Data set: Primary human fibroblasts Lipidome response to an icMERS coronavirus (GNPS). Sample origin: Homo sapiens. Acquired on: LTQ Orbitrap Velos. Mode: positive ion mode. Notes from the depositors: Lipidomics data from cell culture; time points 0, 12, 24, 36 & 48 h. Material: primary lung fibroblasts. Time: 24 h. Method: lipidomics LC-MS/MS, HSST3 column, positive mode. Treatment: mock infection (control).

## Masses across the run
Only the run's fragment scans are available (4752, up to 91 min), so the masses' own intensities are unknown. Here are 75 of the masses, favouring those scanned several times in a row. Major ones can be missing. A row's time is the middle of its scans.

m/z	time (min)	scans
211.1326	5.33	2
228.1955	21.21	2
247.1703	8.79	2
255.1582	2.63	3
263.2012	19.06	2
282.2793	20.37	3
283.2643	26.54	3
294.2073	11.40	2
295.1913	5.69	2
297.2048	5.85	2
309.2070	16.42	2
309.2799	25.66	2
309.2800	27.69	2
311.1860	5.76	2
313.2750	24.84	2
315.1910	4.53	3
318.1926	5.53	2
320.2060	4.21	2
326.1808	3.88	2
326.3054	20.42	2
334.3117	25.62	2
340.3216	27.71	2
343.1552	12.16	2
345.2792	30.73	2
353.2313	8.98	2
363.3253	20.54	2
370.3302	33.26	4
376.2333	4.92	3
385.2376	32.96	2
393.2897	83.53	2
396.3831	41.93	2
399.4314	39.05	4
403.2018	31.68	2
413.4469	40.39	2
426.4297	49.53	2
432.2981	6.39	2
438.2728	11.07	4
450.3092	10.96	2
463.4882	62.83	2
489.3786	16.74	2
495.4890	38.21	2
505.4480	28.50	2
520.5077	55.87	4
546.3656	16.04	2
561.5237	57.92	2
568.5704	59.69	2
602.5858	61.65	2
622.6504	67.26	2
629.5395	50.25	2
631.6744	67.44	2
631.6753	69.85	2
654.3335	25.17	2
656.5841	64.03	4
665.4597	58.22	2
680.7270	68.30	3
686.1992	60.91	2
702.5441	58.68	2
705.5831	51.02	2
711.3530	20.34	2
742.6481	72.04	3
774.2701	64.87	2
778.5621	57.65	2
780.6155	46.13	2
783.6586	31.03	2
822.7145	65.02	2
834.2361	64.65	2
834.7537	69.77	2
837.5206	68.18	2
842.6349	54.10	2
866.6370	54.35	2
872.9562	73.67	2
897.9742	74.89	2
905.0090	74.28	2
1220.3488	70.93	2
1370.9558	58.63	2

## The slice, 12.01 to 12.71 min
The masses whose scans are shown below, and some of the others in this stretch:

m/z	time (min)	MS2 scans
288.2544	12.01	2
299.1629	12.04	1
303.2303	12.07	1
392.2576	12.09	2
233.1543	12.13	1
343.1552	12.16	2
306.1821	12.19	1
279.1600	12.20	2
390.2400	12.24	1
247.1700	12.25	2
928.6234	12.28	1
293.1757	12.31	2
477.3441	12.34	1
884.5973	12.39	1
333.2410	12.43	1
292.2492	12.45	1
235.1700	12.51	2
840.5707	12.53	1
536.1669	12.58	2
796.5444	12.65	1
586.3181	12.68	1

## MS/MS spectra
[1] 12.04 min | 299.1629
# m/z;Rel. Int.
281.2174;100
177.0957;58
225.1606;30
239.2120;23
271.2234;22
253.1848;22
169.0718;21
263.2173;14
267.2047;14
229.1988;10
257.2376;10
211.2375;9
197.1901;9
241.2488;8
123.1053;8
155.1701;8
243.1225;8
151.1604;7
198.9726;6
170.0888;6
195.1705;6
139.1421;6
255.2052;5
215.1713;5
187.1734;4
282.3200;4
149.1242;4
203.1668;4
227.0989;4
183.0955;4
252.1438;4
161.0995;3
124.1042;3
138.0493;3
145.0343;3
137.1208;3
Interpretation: Best ion formula, uncertain: C17H24NaO3+. Another ion of the same compound would help confirm this. Much of the strong signal is not assigned to this ion.

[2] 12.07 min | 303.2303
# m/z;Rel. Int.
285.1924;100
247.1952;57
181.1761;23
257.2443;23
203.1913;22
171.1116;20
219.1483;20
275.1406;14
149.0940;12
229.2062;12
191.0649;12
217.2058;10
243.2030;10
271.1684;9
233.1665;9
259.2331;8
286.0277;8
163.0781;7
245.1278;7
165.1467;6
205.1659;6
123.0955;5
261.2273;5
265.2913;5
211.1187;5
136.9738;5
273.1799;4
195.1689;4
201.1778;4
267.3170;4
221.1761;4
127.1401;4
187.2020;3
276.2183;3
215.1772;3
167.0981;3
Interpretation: Best ion formula, uncertain: C18H32NaO2+. Another ion of the same compound would help confirm this. Much of the strong signal is not assigned to this ion.

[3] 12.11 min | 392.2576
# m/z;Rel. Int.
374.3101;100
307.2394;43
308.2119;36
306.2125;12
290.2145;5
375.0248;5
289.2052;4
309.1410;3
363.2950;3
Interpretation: Best ion formula, uncertain: C21H34N3O4+. A better scan would help confirm this. Much of the strong signal is not assigned to this ion.

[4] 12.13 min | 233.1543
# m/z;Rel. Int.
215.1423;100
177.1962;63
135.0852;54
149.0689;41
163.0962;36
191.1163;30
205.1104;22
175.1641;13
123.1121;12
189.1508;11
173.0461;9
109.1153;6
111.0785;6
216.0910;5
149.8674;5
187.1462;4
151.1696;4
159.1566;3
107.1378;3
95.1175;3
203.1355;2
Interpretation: Best ion formula, uncertain: C15H21O2+. Much of the strong signal is not assigned to this ion.

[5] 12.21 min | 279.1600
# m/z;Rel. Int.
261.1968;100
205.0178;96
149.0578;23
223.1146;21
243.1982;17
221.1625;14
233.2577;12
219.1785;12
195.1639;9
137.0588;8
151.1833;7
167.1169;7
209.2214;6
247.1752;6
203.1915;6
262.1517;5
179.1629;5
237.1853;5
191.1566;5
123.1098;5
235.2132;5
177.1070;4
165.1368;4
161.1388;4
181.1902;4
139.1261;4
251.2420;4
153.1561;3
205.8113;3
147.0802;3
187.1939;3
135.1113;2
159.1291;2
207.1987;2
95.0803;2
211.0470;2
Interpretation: The ion is C16H23O4+. A better scan would help confirm this. Much of the strong signal is not assigned to this ion.

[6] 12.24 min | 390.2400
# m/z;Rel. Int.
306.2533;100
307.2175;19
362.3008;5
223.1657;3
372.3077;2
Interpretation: Best ion formula, uncertain: C21H32N3O4+. A better scan would help confirm this.
Peaks:
- m/z 306.2533 C18H32N3O+ loss of C3O3

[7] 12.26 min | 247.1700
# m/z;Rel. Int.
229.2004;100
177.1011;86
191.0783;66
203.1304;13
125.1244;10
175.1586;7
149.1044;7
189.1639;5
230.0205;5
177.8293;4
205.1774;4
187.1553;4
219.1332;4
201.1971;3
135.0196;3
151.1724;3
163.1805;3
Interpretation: The ion is C16H23O2+. A better scan would help confirm this. Much of the strong signal is not assigned to this ion.

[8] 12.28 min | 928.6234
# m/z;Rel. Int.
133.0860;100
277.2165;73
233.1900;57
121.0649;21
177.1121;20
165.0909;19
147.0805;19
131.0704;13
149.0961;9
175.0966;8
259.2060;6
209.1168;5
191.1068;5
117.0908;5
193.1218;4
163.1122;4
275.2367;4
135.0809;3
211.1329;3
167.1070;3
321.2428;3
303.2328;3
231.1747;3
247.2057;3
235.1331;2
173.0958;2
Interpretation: C46H90NO17+; most likely C46H86O17 as [M+NH4]+. No structure assigned.
Peaks:
- m/z 117.0908 C6H13O2+
- m/z 121.0649 C8H9O+
- m/z 131.0704 C6H11O3+
- m/z 133.0860 C6H13O3+
- m/z 147.0805 C10H11O+
- m/z 149.0961 C10H13O+
- m/z 165.0909 C10H13O2+
- m/z 175.0966 C8H15O4+
- m/z 177.1121 C8H17O4+
- m/z 191.1068 C12H15O2+
- m/z 193.1218 C12H17O2+
- m/z 209.1168 C12H17O3+
- m/z 233.1900 C16H25O+
- m/z 259.2060 C18H27O+
- m/z 277.2165 C18H29O2+
Candidates for C46H86O17 [M+NH4]+, with the chance of each:
- CC(C)(C)CC(C)(C)c1ccc(OCCOCCOCCOCCOCCOCCOCCOCCOCCOCCOCCOCCOCCOCCOCCOCCO)cc1, p=0.27
- CCCCCCCCc1ccc(OCCOCCOCCOCCOCCOCCOCCOCCOCCOCCOCCOCCOCCOCCOCCOCCO)cc1, p=0.13
- other, p=0.60

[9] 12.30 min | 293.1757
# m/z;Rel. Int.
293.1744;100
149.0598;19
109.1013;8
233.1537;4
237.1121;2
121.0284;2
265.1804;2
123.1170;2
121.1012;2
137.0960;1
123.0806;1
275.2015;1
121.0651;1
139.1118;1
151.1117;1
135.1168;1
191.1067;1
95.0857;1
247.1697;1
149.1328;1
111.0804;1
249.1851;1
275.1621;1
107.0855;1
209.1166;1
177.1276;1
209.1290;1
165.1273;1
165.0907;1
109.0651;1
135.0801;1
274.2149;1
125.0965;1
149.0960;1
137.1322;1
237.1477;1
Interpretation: The ion is C17H25O4+.
Peaks:
- m/z 95.0857 C7H11+
- m/z 107.0855 C8H11+
- m/z 109.1013 C8H13+
- m/z 111.0804 C7H11O+
- m/z 121.0284 C7H5O2+
- m/z 121.0651 C8H9O+
- m/z 121.1012 C9H13+
- m/z 123.0806 C8H11O+
- m/z 123.1170 C9H15+
- m/z 135.1168 C10H15+
- m/z 137.0960 C9H13O+
- m/z 139.1118 C9H15O+
- m/z 149.0598 C9H9O2+
- m/z 149.1328 C11H17+
- m/z 151.1117 C10H15O+
- m/z 177.1276 C12H17O+
- m/z 191.1067 C12H15O2+
- m/z 209.1166 C12H17O3+ loss of C5H8O
- m/z 233.1537 C15H21O2+ loss of C2H4O2
- m/z 237.1121 C13H17O4+ loss of C4H8
- m/z 247.1697 C16H23O2+ loss of CH2O2
- m/z 249.1851 C16H25O2+ loss of CO2
- m/z 265.1804 C16H25O3+ loss of CO
- m/z 293.1744 C17H25O4+ precursor

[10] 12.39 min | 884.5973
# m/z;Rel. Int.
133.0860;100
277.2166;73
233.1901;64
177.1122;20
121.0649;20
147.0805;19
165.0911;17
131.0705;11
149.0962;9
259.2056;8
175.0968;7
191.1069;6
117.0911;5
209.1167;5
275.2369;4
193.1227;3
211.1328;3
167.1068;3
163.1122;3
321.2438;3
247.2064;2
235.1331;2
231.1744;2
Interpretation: C44H86NO16+; most likely C44H82O16 as [M+NH4]+. No structure assigned.
Peaks:
- m/z 117.0911 C6H13O2+
- m/z 121.0649 C8H9O+
- m/z 131.0705 C6H11O3+
- m/z 133.0860 C6H13O3+
- m/z 147.0805 C10H11O+
- m/z 149.0962 C10H13O+
- m/z 165.0911 C10H13O2+
- m/z 175.0968 C8H15O4+
- m/z 177.1122 C8H17O4+
- m/z 191.1069 C12H15O2+
- m/z 209.1167 C12H17O3+
- m/z 233.1901 C16H25O+
- m/z 259.2056 C18H27O+
- m/z 275.2369 C19H31O+
- m/z 277.2166 C18H29O2+
Candidates for C44H82O16 [M+NH4]+, with the chance of each:
- CC(C)(C)CC(C)(C)c1ccc(OCCOCCOCCOCCOCCOCCOCCOCCOCCOCCOCCOCCOCCOCCOCCO)cc1, p=0.31
- CCCCCCCCc1ccc(OCCOCCOCCOCCOCCOCCOCCOCCOCCOCCOCCOCCOCCOCCOCCO)cc1, p=0.12
- other, p=0.57

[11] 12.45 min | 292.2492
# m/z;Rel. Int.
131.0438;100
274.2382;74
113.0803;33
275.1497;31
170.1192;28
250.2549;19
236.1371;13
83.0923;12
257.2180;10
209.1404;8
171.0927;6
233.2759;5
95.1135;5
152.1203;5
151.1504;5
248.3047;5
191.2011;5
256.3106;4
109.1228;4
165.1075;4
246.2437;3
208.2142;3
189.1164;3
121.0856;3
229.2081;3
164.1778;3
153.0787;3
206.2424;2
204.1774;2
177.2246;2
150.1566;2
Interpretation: Neutral losses: H2O to 274.2382.

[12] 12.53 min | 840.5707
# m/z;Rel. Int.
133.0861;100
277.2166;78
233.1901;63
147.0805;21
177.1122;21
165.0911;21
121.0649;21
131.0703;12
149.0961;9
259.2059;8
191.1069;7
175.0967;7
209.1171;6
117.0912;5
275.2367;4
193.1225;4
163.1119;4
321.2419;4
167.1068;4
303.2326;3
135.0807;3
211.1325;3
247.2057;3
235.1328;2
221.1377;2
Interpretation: [M+NH4]+ of C42H78O15; a weak lead is Triton X-100.14, CC(C)(C)CC(C)(C)c1ccc(OCCOCCOCCOCCOCCOCCOCCOCCOCCOCCOCCOCCOCCOCCO)cc1 or something close to it.
Peaks:
- m/z 117.0912 C6H13O2+
- m/z 121.0649 C8H9O+
- m/z 131.0703 C6H11O3+
- m/z 133.0861 C6H13O3+
- m/z 147.0805 C10H11O+
- m/z 149.0961 C10H13O+
- m/z 165.0911 C10H13O2+
- m/z 175.0967 C8H15O4+
- m/z 177.1122 C8H17O4+
- m/z 191.1069 C12H15O2+
- m/z 193.1225 C12H17O2+
- m/z 209.1171 C12H17O3+
- m/z 233.1901 C16H25O+
- m/z 259.2059 C18H27O+
- m/z 275.2367 C19H31O+
- m/z 277.2166 C18H29O2+
Candidates for C42H78O15 [M+NH4]+, with the chance of each:
- Triton X-100.14, CC(C)(C)CC(C)(C)c1ccc(OCCOCCOCCOCCOCCOCCOCCOCCOCCOCCOCCOCCOCCOCCO)cc1, p=0.35
- CCCCCCCCc1ccc(OCCOCCOCCOCCOCCOCCOCCOCCOCCOCCOCCOCCOCCOCCO)cc1, p=0.15
- other, p=0.50

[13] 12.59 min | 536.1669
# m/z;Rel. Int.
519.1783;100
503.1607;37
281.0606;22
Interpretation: Reads as siloxane background ion. A better scan would help confirm this.

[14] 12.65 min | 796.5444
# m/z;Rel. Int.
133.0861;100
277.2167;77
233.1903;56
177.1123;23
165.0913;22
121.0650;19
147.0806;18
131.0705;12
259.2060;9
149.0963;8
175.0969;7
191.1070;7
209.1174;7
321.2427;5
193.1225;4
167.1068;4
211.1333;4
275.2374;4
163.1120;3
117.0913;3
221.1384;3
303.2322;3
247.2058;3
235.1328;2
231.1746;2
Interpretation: [M+NH4]+ of C40H74O14; a weak lead is Triton X-100.13, CC(C)(C)CC(C)(C)c1ccc(OCCOCCOCCOCCOCCOCCOCCOCCOCCOCCOCCOCCOCCO)cc1 or something close to it.
Peaks:
- m/z 121.0650 C8H9O+
- m/z 131.0705 C6H11O3+
- m/z 133.0861 C6H13O3+
- m/z 147.0806 C10H11O+
- m/z 149.0963 C10H13O+
- m/z 165.0913 C10H13O2+
- m/z 175.0969 C8H15O4+
- m/z 177.1123 C8H17O4+
- m/z 191.1070 C12H15O2+
- m/z 209.1174 C12H17O3+
- m/z 233.1903 C16H25O+
- m/z 259.2060 C18H27O+
- m/z 277.2167 C18H29O2+
- m/z 321.2427 C20H33O3+
Candidates for C40H74O14 [M+NH4]+, with the chance of each:
- Triton X-100.13, CC(C)(C)CC(C)(C)c1ccc(OCCOCCOCCOCCOCCOCCOCCOCCOCCOCCOCCOCCOCCO)cc1, p=0.36
- CCCCCCCCc1ccc(OCCOCCOCCOCCOCCOCCOCCOCCOCCOCCOCCOCCOCCO)cc1, p=0.13
- other, p=0.51

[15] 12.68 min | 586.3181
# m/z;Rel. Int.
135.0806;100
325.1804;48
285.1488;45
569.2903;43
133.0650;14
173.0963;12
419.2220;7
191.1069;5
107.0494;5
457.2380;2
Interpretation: [M+NH4]+ of C36H40O6; a weak lead is CC(C)(c1ccc(O)cc1)c1ccc(OCC(O)COc2ccc(C(C)(C)c3ccc(OCC4CO4)cc3)cc2)cc1 or something close to it.
Peaks:
- m/z 107.0494 C7H7O+
- m/z 133.0650 C9H9O+
- m/z 135.0806 C9H11O+
- m/z 173.0963 C12H13O+
- m/z 191.1069 C12H15O2+
- m/z 285.1488 C18H21O3+
- m/z 325.1804 C21H25O3+
- m/z 419.2220 C27H31O4+
- m/z 569.2903 C36H41O6+ loss of NH3
Candidates for C36H40O6 [M+NH4]+, with the chance of each:
- CC(C)(c1ccc(O)cc1)c1ccc(OCC(O)COc2ccc(C(C)(C)c3ccc(OCC4CO4)cc3)cc2)cc1, p=0.22
- CC1(C)c2ccc(cc2)OCC(O)COc2ccc(cc2)C(C)(C)c2ccc(cc2)OCC(O)COc2ccc1cc2, p=0.22
- other, p=0.56

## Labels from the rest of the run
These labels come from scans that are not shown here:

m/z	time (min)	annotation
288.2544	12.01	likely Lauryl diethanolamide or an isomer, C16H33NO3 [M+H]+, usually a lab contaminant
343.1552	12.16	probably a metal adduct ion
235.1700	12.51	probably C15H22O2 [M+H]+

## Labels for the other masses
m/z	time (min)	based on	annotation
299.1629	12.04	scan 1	tentatively C17H24NaO3+ (the spectrum may be mixed)
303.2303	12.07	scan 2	tentatively C18H32NaO2+ (the spectrum may be mixed)
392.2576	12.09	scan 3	tentatively C21H34N3O4+ (the spectrum may be mixed)
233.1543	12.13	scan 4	tentatively C15H21O2+ (the spectrum may be mixed)
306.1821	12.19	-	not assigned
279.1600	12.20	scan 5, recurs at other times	probably C16H23O4+ (the spectrum may be mixed) (perhaps background, or a peak's tail)
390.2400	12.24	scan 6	tentatively C21H32N3O4+
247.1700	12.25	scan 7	probably C16H23O2+ (the spectrum may be mixed)
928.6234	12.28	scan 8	probably C46H86O17 [M+NH4]+
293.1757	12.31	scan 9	C17H25O4+
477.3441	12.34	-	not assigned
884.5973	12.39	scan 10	probably C44H82O16 [M+NH4]+
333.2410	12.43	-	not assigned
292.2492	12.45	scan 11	not assigned
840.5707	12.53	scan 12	tentatively Triton X-100.14 or an isomer, C42H78O15 [M+NH4]+, usually a lab contaminant
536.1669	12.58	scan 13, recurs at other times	probably a siloxane background ion (perhaps background, or a peak's tail)
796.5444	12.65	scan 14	tentatively Triton X-100.13 or an isomer, C40H74O14 [M+NH4]+, usually a lab contaminant
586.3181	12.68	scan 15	tentatively CC(C)(c1ccc(O)cc1)c1ccc(OCC(O)COc2ccc(C(C)(C)c3ccc(OCC4CO4)cc3)cc2)cc1 or an isomer, C36H40O6 [M+NH4]+, usually a lab contaminant